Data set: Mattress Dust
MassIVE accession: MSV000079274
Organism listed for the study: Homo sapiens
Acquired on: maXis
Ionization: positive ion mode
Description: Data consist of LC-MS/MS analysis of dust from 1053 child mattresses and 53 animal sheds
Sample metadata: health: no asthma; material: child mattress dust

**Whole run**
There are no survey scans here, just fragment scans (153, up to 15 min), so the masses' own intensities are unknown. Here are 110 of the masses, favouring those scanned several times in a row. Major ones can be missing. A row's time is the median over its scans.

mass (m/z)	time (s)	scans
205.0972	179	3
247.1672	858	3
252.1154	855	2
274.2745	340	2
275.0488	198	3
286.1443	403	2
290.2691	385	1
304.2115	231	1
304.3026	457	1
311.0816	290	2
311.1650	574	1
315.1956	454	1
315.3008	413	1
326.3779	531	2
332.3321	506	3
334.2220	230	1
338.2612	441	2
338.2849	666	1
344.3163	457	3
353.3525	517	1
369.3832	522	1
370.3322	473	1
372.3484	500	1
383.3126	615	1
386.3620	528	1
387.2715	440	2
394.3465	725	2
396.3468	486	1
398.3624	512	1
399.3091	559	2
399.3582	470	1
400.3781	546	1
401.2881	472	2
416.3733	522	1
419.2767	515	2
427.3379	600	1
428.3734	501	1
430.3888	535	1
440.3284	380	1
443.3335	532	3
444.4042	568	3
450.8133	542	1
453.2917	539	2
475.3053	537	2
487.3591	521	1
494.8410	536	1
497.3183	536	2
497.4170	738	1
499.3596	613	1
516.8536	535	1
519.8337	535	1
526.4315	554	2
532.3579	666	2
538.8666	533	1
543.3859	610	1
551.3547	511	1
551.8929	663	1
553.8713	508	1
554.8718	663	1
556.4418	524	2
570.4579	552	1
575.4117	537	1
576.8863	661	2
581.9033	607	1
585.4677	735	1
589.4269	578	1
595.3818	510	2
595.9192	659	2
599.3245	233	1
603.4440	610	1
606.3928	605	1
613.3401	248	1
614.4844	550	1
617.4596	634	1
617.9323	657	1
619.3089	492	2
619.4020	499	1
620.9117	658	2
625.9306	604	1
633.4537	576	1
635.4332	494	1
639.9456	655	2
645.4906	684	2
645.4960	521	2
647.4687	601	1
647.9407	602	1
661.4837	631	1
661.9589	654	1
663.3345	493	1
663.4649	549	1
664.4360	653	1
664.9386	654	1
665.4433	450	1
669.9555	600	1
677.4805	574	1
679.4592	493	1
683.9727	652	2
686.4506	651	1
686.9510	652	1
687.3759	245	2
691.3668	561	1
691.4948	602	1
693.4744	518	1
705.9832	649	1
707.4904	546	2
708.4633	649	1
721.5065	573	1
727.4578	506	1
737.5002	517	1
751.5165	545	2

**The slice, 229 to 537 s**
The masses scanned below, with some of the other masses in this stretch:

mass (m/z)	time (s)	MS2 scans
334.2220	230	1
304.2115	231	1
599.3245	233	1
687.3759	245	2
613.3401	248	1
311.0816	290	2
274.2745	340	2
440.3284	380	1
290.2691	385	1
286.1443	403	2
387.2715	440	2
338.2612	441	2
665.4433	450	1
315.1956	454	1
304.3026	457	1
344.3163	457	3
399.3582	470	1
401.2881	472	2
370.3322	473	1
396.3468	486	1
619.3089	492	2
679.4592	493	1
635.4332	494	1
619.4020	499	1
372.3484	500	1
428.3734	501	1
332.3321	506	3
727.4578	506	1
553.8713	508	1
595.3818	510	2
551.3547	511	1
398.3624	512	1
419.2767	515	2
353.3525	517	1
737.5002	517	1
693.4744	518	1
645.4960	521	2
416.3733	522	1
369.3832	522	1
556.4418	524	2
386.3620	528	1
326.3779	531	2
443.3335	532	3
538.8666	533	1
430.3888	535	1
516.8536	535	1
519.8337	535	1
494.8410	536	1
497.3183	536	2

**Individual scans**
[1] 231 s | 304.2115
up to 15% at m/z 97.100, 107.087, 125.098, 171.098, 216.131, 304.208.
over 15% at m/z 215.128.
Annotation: Ion C15H30NO5+, likely [M]+ of C15H30NO5; structure open. Confidence 0.79.
Peak assignments:
304.208 precursor
215.128 C11H19O4+ (loss of C4H11NO)
125.098 C8H13O+ (loss of C7H17NO4)
107.087 C8H11+
97.100 C7H13+
Chance of each structure for C15H30NO5 [M]+:
18% C[N+](C)(CCO)CCOC(=O)CCCCCCCC(=O)O (in silico)
82% none of these

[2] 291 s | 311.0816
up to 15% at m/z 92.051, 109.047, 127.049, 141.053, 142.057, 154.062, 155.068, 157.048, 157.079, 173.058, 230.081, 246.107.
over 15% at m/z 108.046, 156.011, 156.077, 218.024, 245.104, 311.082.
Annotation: [M+H]+ of C12H14N4O4S, probably Sulfadimethoxine, COc1cc(NS(=O)(=O)c2ccc(N)cc2)nc(OC)n1. Confidence 0.78.
Peak assignments:
311.082 precursor
245.104 C12H13N4O2+ (loss of H2O2S)
218.024 C6H8N3O4S+ (loss of C6H7N)
156.077 C6H10N3O2+ (loss of C6H5NO2S)
156.011 C6H6NO2S+ (loss of C6H9N3O2)
154.062 C6H8N3O2+ (loss of C6H7NO2S)
127.049 C5H7N2O2+ (loss of C7H8N2O2S)
108.046 C6H6NO+
Chance of each structure for C12H14N4O4S [M+H]+:
78% Sulfadimethoxine, COc1cc(NS(=O)(=O)c2ccc(N)cc2)nc(OC)n1
9% sulphamoprine, COc1cc(OC)nc(NS(=O)(=O)c2ccc(N)cc2)n1
5% Sulfadoxine, COc1ncnc(NS(=O)(=O)c2ccc(N)cc2)c1OC
8% none of these

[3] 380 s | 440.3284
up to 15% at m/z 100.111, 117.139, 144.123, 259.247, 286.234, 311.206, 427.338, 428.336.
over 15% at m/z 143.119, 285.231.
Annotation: Small ions: 117.139 C6H17N2+, 100.111 C6H14N+.

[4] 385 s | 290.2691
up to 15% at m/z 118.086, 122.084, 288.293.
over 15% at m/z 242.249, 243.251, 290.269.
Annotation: Tentative composition C16H36NO3+. Confidence 0.64.
Peak assignments:
290.269 precursor
242.249 C15H32NO+ (loss of CH4O2)
118.086 C5H12NO2+ (loss of C11H24O)
Chance of each structure for C16H35NO3 [M+H]+:
11% N,N-bis(2-hydroxyethyl)dodecan-1-amine oxide, CCCCCCCCCCCC[N+]([O-])(CCO)CCO
89% none of these

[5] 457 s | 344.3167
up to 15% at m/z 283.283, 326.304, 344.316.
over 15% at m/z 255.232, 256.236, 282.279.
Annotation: Tentative composition C20H42NO3+. Confidence 0.74.
Peak assignments:
344.316 precursor
282.279 C18H36NO+ (loss of C2H6O2)
255.232 C16H31O2+ (loss of C4H11NO)

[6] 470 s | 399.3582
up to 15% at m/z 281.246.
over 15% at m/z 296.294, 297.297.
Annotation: [M+H]+ of C23H46N2O3; probably pendecamaine, CCCCCCCCCCCCCCCC(=O)NCCC[N+](C)(C)CC(=O)[O-] or a near isomer. Confidence 0.80.
Peak assignments:
296.294 C19H38NO+ (loss of C4H9NO2)
281.246 C18H33O2+ (loss of C5H14N2O)

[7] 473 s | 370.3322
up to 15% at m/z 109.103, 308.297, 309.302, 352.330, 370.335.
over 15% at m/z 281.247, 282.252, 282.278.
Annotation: Ion C22H44NO3+, likely [M]+ of C22H44NO3; structure open. Confidence 0.80.
Peak assignments:
370.335 precursor
308.297 C20H38NO+ (loss of C2H6O2)
282.278 C18H36NO+ (loss of C4H8O2)
281.247 C18H33O2+ (loss of C4H11NO)
109.103 C8H13+
Chance of each structure for C22H44NO3 [M]+:
19% CCCCCCC=CCCCCCCCC(=O)OCC[N+](C)(C)CCO (in silico)
81% none of these

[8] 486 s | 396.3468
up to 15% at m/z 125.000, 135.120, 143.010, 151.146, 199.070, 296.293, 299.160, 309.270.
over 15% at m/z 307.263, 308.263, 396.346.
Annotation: Tentative composition C24H46NO3+. Confidence 0.63.
Peak assignments:
396.346 precursor
307.263 C20H35O2+ (loss of C4H11NO)
296.293 C19H38NO+ (loss of C5H8O2)
Chance of each structure for C24H46NO3 [M]+:
16% CCCCCC=CCC=CCCCCCCCC(=O)OCC[N+](C)(C)CCO (in silico)
84% none of these

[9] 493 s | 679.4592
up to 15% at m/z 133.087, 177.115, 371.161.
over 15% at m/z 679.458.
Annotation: Composition C33H68NaO12+; not identified further. Another ion of the same compound would help confirm this.

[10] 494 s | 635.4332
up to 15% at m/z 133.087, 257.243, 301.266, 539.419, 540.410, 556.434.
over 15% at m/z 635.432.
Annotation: Composition C31H64NaO11+; not identified further. Another ion of the same compound would help confirm this.

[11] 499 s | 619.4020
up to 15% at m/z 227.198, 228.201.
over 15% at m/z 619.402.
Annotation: Tentative composition C30H60NaO11+. A better scan would help confirm this.

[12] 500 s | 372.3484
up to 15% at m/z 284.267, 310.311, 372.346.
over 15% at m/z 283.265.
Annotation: [M]+ of C22H46NO3; a weak lead is 2-hexadecanoyloxyethyl-(2-hydroxyethyl)-dimethylazanium, CCCCCCCCCCCCCCCC(=O)OCC[N+](C)(C)CCO or something close to it. Confidence 0.63.
Peak assignments:
372.346 precursor
310.311 C20H40NO+ (loss of C2H6O2)
283.265 C18H35O2+ (loss of C4H11NO)

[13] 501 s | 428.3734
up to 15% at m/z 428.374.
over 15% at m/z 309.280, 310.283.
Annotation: [M]+ of C25H50NO4; a weak lead is CCCCCCCCC=CCCCCCCCC(=O)OCC[N+](C)(CCO)CCO or something close to it. Confidence 0.59.
Peak assignments:
428.374 precursor
309.280 C20H37O2+ (loss of C5H13NO2)

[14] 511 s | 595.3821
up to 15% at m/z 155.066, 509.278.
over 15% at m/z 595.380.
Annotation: Composition C33H55O9+; not identified further. A better scan would help confirm this.

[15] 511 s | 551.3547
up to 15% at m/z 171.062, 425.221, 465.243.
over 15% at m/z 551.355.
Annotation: Tentative composition C31H51O8+. A better scan would help confirm this. Confidence 0.81.
Peak assignments:
551.355 precursor
465.243 C25H37O8+ (loss of C6H14)
425.221 C22H33O8+ (loss of C9H18)

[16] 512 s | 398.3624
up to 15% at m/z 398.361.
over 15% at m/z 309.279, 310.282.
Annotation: [M]+ of C24H48NO3; a weak lead is CCCCCCCCC=CCCCCCCCC(=O)OCC[N+](C)(C)CCO or something close to it. Confidence 0.58. Likely class: Fatty Acyls.
Peak assignments:
398.361 precursor
309.279 C20H37O2+ (loss of C4H11NO)

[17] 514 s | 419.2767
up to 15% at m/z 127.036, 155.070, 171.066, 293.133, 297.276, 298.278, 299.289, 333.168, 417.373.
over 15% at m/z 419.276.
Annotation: Tentative composition C23H40NaO5+. Another ion of the same compound would help confirm this. Confidence 0.74.
Peak assignments:
419.276 precursor
333.168 C17H26NaO5+ (loss of C6H14)
297.276 C19H37O2+ (loss of C4H3NaO3)
293.133 C14H22NaO5+ (loss of C9H18)
171.066 C8H11O4+
155.070 C8H11O3+
127.036 C4H8NaO3+

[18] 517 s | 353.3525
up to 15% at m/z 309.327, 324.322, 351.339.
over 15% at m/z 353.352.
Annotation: Tentative composition C22H45N2O+. Confidence 0.61.
Peak assignments:
353.352 precursor
324.322 C21H42NO+ (loss of CH3N)
309.327 C20H41N2+ (loss of C2H4O)
Chance of each structure for C22H44N2O [M+H]+:
40% 2-(2-heptadecyl-4,5-dihydroimidazol-1-yl)ethanol, CCCCCCCCCCCCCCCCCC1=NCCN1CCO
9% 2-[2-(15-methylhexadecyl)-4,5-dihydroimidazol-1-yl]ethanol, CC(C)CCCCCCCCCCCCCCC1=NCCN1CCO
51% none of these

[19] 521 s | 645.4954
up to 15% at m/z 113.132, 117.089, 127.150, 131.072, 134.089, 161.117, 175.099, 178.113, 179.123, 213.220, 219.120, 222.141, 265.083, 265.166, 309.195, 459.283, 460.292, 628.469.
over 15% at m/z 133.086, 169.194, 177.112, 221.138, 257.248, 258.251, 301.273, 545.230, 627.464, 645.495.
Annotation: Small ions: 169.194 C12H25+, 127.150 C9H19+, 113.132 C8H17+. Ranked ion formulas (unconfirmed): C35H70N2O6P+, score 0.35; C37H65N4O5+, score 0.14.

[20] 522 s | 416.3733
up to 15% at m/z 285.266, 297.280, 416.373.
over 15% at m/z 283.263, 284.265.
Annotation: Tentative composition C24H50NO4+. Confidence 0.71.
Peak assignments:
416.373 precursor
297.280 C19H37O2+ (loss of C5H13NO2)
283.263 C18H35O2+ (loss of C6H15NO2)

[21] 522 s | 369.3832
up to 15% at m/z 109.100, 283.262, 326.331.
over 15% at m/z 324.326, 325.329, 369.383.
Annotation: [M+H]+ of C23H48N2O; probably Stearamidopropyl dimethylamine, CCCCCCCCCCCCCCCCCC(=O)NCCCN(C)C or a near isomer. Confidence 0.80.
Peak assignments:
369.383 precursor
324.326 C21H42NO+ (loss of C2H7N)
109.100 C8H13+

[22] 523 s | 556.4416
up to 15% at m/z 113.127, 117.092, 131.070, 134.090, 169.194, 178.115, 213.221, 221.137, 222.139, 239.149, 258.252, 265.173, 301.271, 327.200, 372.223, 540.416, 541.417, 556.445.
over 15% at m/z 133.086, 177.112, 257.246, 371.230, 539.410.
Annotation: [M+NH4]+ of C28H58O9; a weak lead is Octaethylene glycol monododecyl ether, CCCCCCCCCCCCOCCOCCOCCOCCOCCOCCOCCOCCO or something close to it. Confidence 0.60.
Peak assignments:
556.445 precursor
539.410 C28H59O9+ (loss of NH3)
372.223 C15H34NO9+ (loss of C13H28)
371.230 C16H35O9+ (loss of C12H27N)
327.200 C14H31O8+
301.271 C18H37O3+
257.246 C16H33O2+
239.149 C10H23O6+
221.137 C10H21O5+
213.221 C14H29O+
169.194 C12H25+
133.086 C6H13O3+
131.070 C6H11O3+
117.092 C6H13O2+

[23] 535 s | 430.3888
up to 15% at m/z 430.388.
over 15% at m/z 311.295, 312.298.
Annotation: [M]+ of C25H52NO4; a weak lead is bis(2-hydroxyethyl)-methyl-(2-octadecanoyloxyethyl)azanium, CCCCCCCCCCCCCCCCCC(=O)OCC[N+](C)(CCO)CCO or something close to it. Confidence 0.62.
Peak assignments:
430.388 precursor
311.295 C20H39O2+ (loss of C5H13NO2)

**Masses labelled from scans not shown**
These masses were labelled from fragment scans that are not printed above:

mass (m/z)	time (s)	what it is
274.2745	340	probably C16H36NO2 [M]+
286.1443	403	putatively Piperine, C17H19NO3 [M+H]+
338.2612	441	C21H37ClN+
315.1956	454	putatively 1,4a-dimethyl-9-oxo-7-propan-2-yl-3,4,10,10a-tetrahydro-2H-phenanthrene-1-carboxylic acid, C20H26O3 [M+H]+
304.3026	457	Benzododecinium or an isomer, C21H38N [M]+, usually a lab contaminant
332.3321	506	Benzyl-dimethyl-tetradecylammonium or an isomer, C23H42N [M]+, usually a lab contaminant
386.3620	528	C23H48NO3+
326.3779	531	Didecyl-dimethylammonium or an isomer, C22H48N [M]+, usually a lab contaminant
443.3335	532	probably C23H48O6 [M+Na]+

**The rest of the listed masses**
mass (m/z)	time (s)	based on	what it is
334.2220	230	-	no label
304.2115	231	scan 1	probably C15H30NO5 [M]+
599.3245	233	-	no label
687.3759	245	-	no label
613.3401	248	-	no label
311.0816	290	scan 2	likely Sulfadimethoxine, C12H14N4O4S [M+H]+, often an added standard
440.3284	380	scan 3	no label
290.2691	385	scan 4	tentatively C16H36NO3+
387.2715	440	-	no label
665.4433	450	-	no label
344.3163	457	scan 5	tentatively C20H42NO3+
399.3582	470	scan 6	likely pendecamaine or an isomer, C23H46N2O3 [M+H]+, usually a lab contaminant
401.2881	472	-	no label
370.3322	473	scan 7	probably C22H44NO3 [M]+
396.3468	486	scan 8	tentatively C24H46NO3+
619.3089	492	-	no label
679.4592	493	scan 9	probably C33H68NaO12+
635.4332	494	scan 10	probably C31H64NaO11+
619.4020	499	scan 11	tentatively C30H60NaO11+
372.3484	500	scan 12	tentatively 2-hexadecanoyloxyethyl-(2-hydroxyethyl)-dimethylazanium or an isomer, C22H46NO3 [M]+
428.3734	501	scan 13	tentatively CCCCCCCCC=CCCCCCCCC(=O)OCC[N+](C)(CCO)CCO or an isomer, C25H50NO4 [M]+, usually a lab contaminant
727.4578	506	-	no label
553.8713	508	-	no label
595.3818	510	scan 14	probably C33H55O9+
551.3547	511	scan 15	tentatively C31H51O8+
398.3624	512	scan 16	tentatively CCCCCCCCC=CCCCCCCCC(=O)OCC[N+](C)(C)CCO or an isomer, C24H48NO3 [M]+, usually a lab contaminant
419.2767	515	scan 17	tentatively C23H40NaO5+
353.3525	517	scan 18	tentatively C22H45N2O+
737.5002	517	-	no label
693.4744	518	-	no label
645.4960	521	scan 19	no label
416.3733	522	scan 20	tentatively C24H50NO4+
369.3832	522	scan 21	likely Stearamidopropyl dimethylamine or an isomer, C23H48N2O [M+H]+, usually a lab contaminant
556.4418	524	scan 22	tentatively Octaethylene glycol monododecyl ether or an isomer, C28H58O9 [M+NH4]+, usually a lab contaminant
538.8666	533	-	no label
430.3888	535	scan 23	tentatively bis(2-hydroxyethyl)-methyl-(2-octadecanoyloxyethyl)azanium or an isomer, C25H52NO4 [M]+, usually a lab contaminant
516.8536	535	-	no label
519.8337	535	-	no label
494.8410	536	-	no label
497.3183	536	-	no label